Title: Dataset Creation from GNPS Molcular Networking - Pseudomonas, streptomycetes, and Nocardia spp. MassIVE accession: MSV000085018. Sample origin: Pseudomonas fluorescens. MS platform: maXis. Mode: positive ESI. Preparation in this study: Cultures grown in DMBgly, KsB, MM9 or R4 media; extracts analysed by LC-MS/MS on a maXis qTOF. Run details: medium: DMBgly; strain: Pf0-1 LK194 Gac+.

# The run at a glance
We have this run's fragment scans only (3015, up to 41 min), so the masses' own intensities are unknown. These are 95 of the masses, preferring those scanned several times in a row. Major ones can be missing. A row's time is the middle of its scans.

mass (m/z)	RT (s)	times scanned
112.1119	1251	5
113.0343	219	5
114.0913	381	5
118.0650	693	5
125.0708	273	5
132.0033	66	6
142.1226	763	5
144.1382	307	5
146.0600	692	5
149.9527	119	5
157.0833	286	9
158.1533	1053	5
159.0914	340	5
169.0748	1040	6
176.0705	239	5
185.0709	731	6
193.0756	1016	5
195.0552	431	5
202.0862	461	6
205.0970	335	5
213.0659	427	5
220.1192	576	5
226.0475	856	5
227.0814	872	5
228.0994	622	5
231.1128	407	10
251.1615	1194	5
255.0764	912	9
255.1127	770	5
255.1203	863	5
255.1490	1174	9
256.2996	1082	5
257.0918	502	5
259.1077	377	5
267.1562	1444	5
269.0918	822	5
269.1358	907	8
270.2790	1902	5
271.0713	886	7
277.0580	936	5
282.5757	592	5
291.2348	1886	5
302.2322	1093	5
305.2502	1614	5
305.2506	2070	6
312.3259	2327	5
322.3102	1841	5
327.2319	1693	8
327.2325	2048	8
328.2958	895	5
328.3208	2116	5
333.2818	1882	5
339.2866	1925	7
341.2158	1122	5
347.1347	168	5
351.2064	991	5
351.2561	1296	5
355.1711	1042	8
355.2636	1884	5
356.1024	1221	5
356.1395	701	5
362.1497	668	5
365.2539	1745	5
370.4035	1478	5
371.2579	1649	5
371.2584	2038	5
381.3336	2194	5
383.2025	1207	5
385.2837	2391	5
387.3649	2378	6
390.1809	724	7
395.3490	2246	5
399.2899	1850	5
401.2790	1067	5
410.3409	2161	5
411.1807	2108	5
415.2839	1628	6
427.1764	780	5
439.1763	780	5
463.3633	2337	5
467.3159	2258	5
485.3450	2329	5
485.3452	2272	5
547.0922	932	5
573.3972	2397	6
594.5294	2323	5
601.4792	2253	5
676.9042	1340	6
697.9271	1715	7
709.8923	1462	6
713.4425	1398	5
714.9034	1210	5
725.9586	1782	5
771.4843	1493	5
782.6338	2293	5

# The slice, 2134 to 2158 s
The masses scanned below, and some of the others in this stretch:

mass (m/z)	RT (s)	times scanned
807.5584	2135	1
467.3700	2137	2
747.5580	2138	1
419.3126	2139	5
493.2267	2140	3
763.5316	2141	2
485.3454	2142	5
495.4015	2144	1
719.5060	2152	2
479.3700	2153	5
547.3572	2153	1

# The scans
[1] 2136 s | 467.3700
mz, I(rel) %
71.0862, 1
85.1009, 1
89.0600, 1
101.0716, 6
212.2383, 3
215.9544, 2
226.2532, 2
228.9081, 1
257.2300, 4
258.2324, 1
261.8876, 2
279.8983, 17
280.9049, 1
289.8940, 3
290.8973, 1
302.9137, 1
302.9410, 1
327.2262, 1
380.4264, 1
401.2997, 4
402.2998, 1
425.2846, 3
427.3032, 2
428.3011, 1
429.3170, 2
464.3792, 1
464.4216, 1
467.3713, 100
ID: By mass alone: 101.0716 C4H9N2O+, 85.1009 C6H13+, 71.0862 C5H11+.

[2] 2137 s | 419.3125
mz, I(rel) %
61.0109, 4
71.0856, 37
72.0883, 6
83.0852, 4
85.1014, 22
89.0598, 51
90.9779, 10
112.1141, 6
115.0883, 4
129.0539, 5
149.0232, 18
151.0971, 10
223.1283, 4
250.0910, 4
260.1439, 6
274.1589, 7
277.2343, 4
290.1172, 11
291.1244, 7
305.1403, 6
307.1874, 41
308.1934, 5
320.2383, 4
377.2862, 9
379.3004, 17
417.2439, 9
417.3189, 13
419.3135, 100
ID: Likely formula C24H44O4 ([M+Na]+, ion C24H44NaO4+). (p = 0.90).
Chance of each structure for C24H44O4 [M+Na]+: bis(2-ethylhexyl) cyclohexane-1,2-dicarboxylate, CCCCC(CC)COC(=O)C1CCCCC1C(=O)OCC(CC)CCCC (0.18); bis(2-ethylhexyl) cyclohexane-1,4-dicarboxylate, CCCCC(CC)COC(=O)C1CCC(C(=O)OCC(CC)CCCC)CC1 (0.07); bis(6-methylheptyl) cyclohexane-1,2-dicarboxylate, CC(C)CCCCCOC(=O)C1CCCCC1C(=O)OCCCCCC(C)C (0.03); other (0.72)
Peak formulas, by exact mass: 419.3135 C24H44NaO4+ precursor; 307.1874 C16H28NaO4+; 151.0971 C6H15O4+; 129.0539 C6H9O3+; 85.1014 C6H13+; 83.0852 C6H11+; 71.0856 C5H11+

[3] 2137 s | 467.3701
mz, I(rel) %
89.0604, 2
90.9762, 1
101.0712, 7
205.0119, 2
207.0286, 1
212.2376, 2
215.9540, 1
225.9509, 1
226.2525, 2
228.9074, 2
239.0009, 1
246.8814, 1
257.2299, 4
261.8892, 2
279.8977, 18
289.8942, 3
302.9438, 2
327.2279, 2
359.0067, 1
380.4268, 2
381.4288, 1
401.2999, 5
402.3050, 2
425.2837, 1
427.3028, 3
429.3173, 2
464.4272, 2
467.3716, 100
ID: By mass alone: 101.0712 C4H9N2O+, 89.0604 C4H9O2+.

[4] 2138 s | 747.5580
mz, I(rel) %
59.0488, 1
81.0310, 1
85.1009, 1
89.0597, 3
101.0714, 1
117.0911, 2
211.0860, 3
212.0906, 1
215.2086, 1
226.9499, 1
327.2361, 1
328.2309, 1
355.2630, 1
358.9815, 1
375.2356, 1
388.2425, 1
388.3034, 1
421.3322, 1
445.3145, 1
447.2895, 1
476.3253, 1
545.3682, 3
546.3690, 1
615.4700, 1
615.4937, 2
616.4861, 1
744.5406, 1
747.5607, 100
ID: By mass alone: 117.0911 C6H13O2+, 101.0714 C4H9N2O+, 89.0597 C4H9O2+, 85.1009 C6H13+, 59.0488 C3H7O+. Possible markers: 89.0597 (polyethylene glycol unit).

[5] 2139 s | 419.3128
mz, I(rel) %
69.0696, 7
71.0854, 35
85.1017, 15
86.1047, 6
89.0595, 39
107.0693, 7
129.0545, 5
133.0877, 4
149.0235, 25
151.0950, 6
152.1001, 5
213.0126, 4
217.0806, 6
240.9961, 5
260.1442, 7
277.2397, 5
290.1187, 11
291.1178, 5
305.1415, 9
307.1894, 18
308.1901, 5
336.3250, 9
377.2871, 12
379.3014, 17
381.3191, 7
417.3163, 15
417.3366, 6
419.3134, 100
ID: Likely formula C24H44O4 ([M+Na]+, ion C24H44NaO4+).

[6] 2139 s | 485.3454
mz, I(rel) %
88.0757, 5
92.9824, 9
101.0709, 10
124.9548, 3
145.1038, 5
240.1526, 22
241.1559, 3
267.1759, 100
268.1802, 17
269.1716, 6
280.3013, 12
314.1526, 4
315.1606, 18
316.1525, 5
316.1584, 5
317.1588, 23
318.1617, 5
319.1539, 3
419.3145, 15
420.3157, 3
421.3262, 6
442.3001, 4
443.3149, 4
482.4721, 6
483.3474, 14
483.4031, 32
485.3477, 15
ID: Likely formula C26H54O2S2 ([M+Na]+, ion C26H54NaO2S2+). (p = 0.75).
Chance of each structure for C26H54O2S2 [M+Na]+: CCCCCCCCCCCCS(=O)CCS(=O)CCCCCCCCCCCC (in silico) (0.18); other (0.82)
Peak formulas, by exact mass: 485.3477 C26H54NaO2S2+ precursor; 317.1588 C14H30NaO2S2+; 267.1759 C14H28NaOS+; 145.1038 C8H17S+; 92.9824 C2H5S2+

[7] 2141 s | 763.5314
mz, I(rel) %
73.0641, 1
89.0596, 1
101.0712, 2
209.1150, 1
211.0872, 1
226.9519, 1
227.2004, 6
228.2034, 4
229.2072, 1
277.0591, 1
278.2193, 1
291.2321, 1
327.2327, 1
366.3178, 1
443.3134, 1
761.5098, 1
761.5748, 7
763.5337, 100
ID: Composition C42H76NaO10+; not identified further. This ion alone may not settle the call.

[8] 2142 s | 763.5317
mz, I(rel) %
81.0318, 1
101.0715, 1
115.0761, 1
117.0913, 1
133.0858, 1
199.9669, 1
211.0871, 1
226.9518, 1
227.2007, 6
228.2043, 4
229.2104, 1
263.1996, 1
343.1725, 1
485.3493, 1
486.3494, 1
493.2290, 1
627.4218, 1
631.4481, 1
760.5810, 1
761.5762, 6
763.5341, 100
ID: Composition C42H76NaO10+; not identified further. This ion alone may not settle the call.

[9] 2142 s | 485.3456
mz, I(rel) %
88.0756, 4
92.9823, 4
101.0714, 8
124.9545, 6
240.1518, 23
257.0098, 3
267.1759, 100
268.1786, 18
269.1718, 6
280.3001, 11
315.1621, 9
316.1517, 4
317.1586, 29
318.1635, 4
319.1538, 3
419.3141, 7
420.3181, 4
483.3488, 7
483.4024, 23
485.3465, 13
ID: Likely formula C26H54O2S2 ([M+Na]+, ion C26H54NaO2S2+). (p = 0.75).
Chance of each structure for C26H54O2S2 [M+Na]+: CCCCCCCCCCCCS(=O)CCS(=O)CCCCCCCCCCCC (in silico) (0.18); other (0.82)
Peak formulas, by exact mass: 485.3465 C26H54NaO2S2+ precursor; 317.1586 C14H30NaO2S2+; 267.1759 C14H28NaOS+; 92.9823 C2H5S2+

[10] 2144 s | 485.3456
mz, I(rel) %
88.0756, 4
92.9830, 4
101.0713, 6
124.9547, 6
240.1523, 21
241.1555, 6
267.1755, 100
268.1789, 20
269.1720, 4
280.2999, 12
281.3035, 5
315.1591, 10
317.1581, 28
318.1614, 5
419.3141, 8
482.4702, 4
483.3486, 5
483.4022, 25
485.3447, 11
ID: Likely formula C26H54O2S2 ([M+Na]+, ion C26H54NaO2S2+). (p = 0.75).
Chance of each structure for C26H54O2S2 [M+Na]+: CCCCCCCCCCCCS(=O)CCS(=O)CCCCCCCCCCCC (in silico) (0.18); other (0.82)
Peak formulas, by exact mass: 485.3447 C26H54NaO2S2+ precursor; 317.1581 C14H30NaO2S2+; 267.1755 C14H28NaOS+

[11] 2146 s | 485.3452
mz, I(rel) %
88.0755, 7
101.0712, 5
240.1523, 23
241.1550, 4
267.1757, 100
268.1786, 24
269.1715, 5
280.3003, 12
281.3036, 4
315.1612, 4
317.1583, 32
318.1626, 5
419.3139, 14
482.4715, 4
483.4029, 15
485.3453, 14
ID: Likely formula C26H54O2S2 ([M+Na]+, ion C26H54NaO2S2+). (p = 0.76).
Chance of each structure for C26H54O2S2 [M+Na]+: CCCCCCCCCCCCS(=O)CCS(=O)CCCCCCCCCCCC (in silico) (0.18); other (0.82)
Peak formulas, by exact mass: 485.3453 C26H54NaO2S2+ precursor; 317.1583 C14H30NaO2S2+; 267.1757 C14H28NaOS+

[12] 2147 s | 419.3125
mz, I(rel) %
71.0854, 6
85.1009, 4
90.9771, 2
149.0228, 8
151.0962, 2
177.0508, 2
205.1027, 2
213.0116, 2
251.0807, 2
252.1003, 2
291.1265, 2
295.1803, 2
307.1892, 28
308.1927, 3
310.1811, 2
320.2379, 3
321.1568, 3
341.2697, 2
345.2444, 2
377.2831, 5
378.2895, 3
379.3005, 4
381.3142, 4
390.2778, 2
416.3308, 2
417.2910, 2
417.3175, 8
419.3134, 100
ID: Tentative composition C24H44NaO4+. (p = 0.84).
Peak formulas, by exact mass: 419.3134 C24H44NaO4+ precursor; 341.2697 C20H37O4+ loss of C4H7Na; 307.1892 C16H28NaO4+; 151.0962 C6H15O4+; 85.1009 C6H13+; 71.0854 C5H11+

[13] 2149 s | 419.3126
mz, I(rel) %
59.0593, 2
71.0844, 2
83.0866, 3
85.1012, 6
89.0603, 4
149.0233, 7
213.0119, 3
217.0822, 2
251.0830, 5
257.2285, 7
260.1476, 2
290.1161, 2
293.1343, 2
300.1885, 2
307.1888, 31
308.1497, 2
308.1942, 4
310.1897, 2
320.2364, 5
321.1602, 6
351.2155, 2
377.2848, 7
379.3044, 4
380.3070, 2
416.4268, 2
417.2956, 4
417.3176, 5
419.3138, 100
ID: Tentative composition C24H44NaO4+.

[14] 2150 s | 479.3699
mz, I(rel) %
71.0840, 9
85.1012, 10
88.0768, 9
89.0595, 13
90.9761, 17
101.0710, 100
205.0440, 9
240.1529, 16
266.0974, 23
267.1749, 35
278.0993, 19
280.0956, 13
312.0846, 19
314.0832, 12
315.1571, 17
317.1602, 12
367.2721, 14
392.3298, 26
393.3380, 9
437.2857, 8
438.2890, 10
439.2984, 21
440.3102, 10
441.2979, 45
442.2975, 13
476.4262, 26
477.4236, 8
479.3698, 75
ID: By mass alone: 101.0710 C4H9N2O+, 89.0595 C4H9O2+, 85.1012 C6H13+.

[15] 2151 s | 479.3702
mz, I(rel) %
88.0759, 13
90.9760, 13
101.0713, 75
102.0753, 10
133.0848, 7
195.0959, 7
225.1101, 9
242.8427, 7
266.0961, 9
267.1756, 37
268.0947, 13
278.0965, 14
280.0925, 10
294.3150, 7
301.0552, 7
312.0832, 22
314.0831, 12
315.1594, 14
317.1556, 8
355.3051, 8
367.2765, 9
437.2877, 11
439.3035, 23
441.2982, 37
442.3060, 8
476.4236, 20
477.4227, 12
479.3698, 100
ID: By mass alone: 101.0713 C4H9N2O+, 88.0759 C4H10NO+.

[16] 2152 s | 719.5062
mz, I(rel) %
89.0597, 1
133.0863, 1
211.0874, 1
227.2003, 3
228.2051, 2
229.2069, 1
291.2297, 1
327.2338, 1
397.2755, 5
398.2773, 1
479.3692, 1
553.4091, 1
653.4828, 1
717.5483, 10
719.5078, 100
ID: Composition C40H72NaO9+; not identified further. This ion alone may not settle the call.

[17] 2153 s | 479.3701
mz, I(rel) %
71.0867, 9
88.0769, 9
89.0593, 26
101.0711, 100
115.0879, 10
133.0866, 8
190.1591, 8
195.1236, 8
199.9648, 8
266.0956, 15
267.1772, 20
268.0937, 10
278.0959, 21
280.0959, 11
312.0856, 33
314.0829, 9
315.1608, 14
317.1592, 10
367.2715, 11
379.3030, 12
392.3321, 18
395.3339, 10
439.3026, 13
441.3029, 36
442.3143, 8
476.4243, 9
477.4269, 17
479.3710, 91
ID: By mass alone: 133.0866 C6H13O3+, 101.0711 C4H9N2O+, 89.0593 C4H9O2+. Possible markers: 89.0593 (polyethylene glycol unit).

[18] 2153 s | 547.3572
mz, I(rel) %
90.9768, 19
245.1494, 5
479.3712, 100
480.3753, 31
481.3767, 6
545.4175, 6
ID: Candidate ion formulas, none certain: C29H56O5PS+ 0.09.

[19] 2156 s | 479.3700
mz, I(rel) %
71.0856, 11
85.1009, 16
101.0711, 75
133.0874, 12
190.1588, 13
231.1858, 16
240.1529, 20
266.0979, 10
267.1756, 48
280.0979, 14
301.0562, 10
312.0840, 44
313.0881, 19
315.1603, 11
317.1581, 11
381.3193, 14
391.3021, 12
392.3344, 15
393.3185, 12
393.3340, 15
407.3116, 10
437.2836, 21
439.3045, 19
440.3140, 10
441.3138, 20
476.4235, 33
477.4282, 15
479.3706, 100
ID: By mass alone: 101.0711 C4H9N2O+, 85.1009 C6H13+, 71.0856 C5H11+.

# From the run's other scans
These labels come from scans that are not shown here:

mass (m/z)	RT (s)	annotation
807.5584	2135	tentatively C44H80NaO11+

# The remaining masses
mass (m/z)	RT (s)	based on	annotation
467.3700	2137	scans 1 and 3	unassigned
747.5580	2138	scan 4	unassigned
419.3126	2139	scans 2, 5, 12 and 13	probably C24H44O4 [M+Na]+
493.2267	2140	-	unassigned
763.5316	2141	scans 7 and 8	probably C42H76NaO10+
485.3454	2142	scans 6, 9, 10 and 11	probably C26H54O2S2 [M+Na]+
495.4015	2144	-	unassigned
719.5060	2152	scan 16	probably C40H72NaO9+
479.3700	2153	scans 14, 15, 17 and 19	unassigned
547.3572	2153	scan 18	unassigned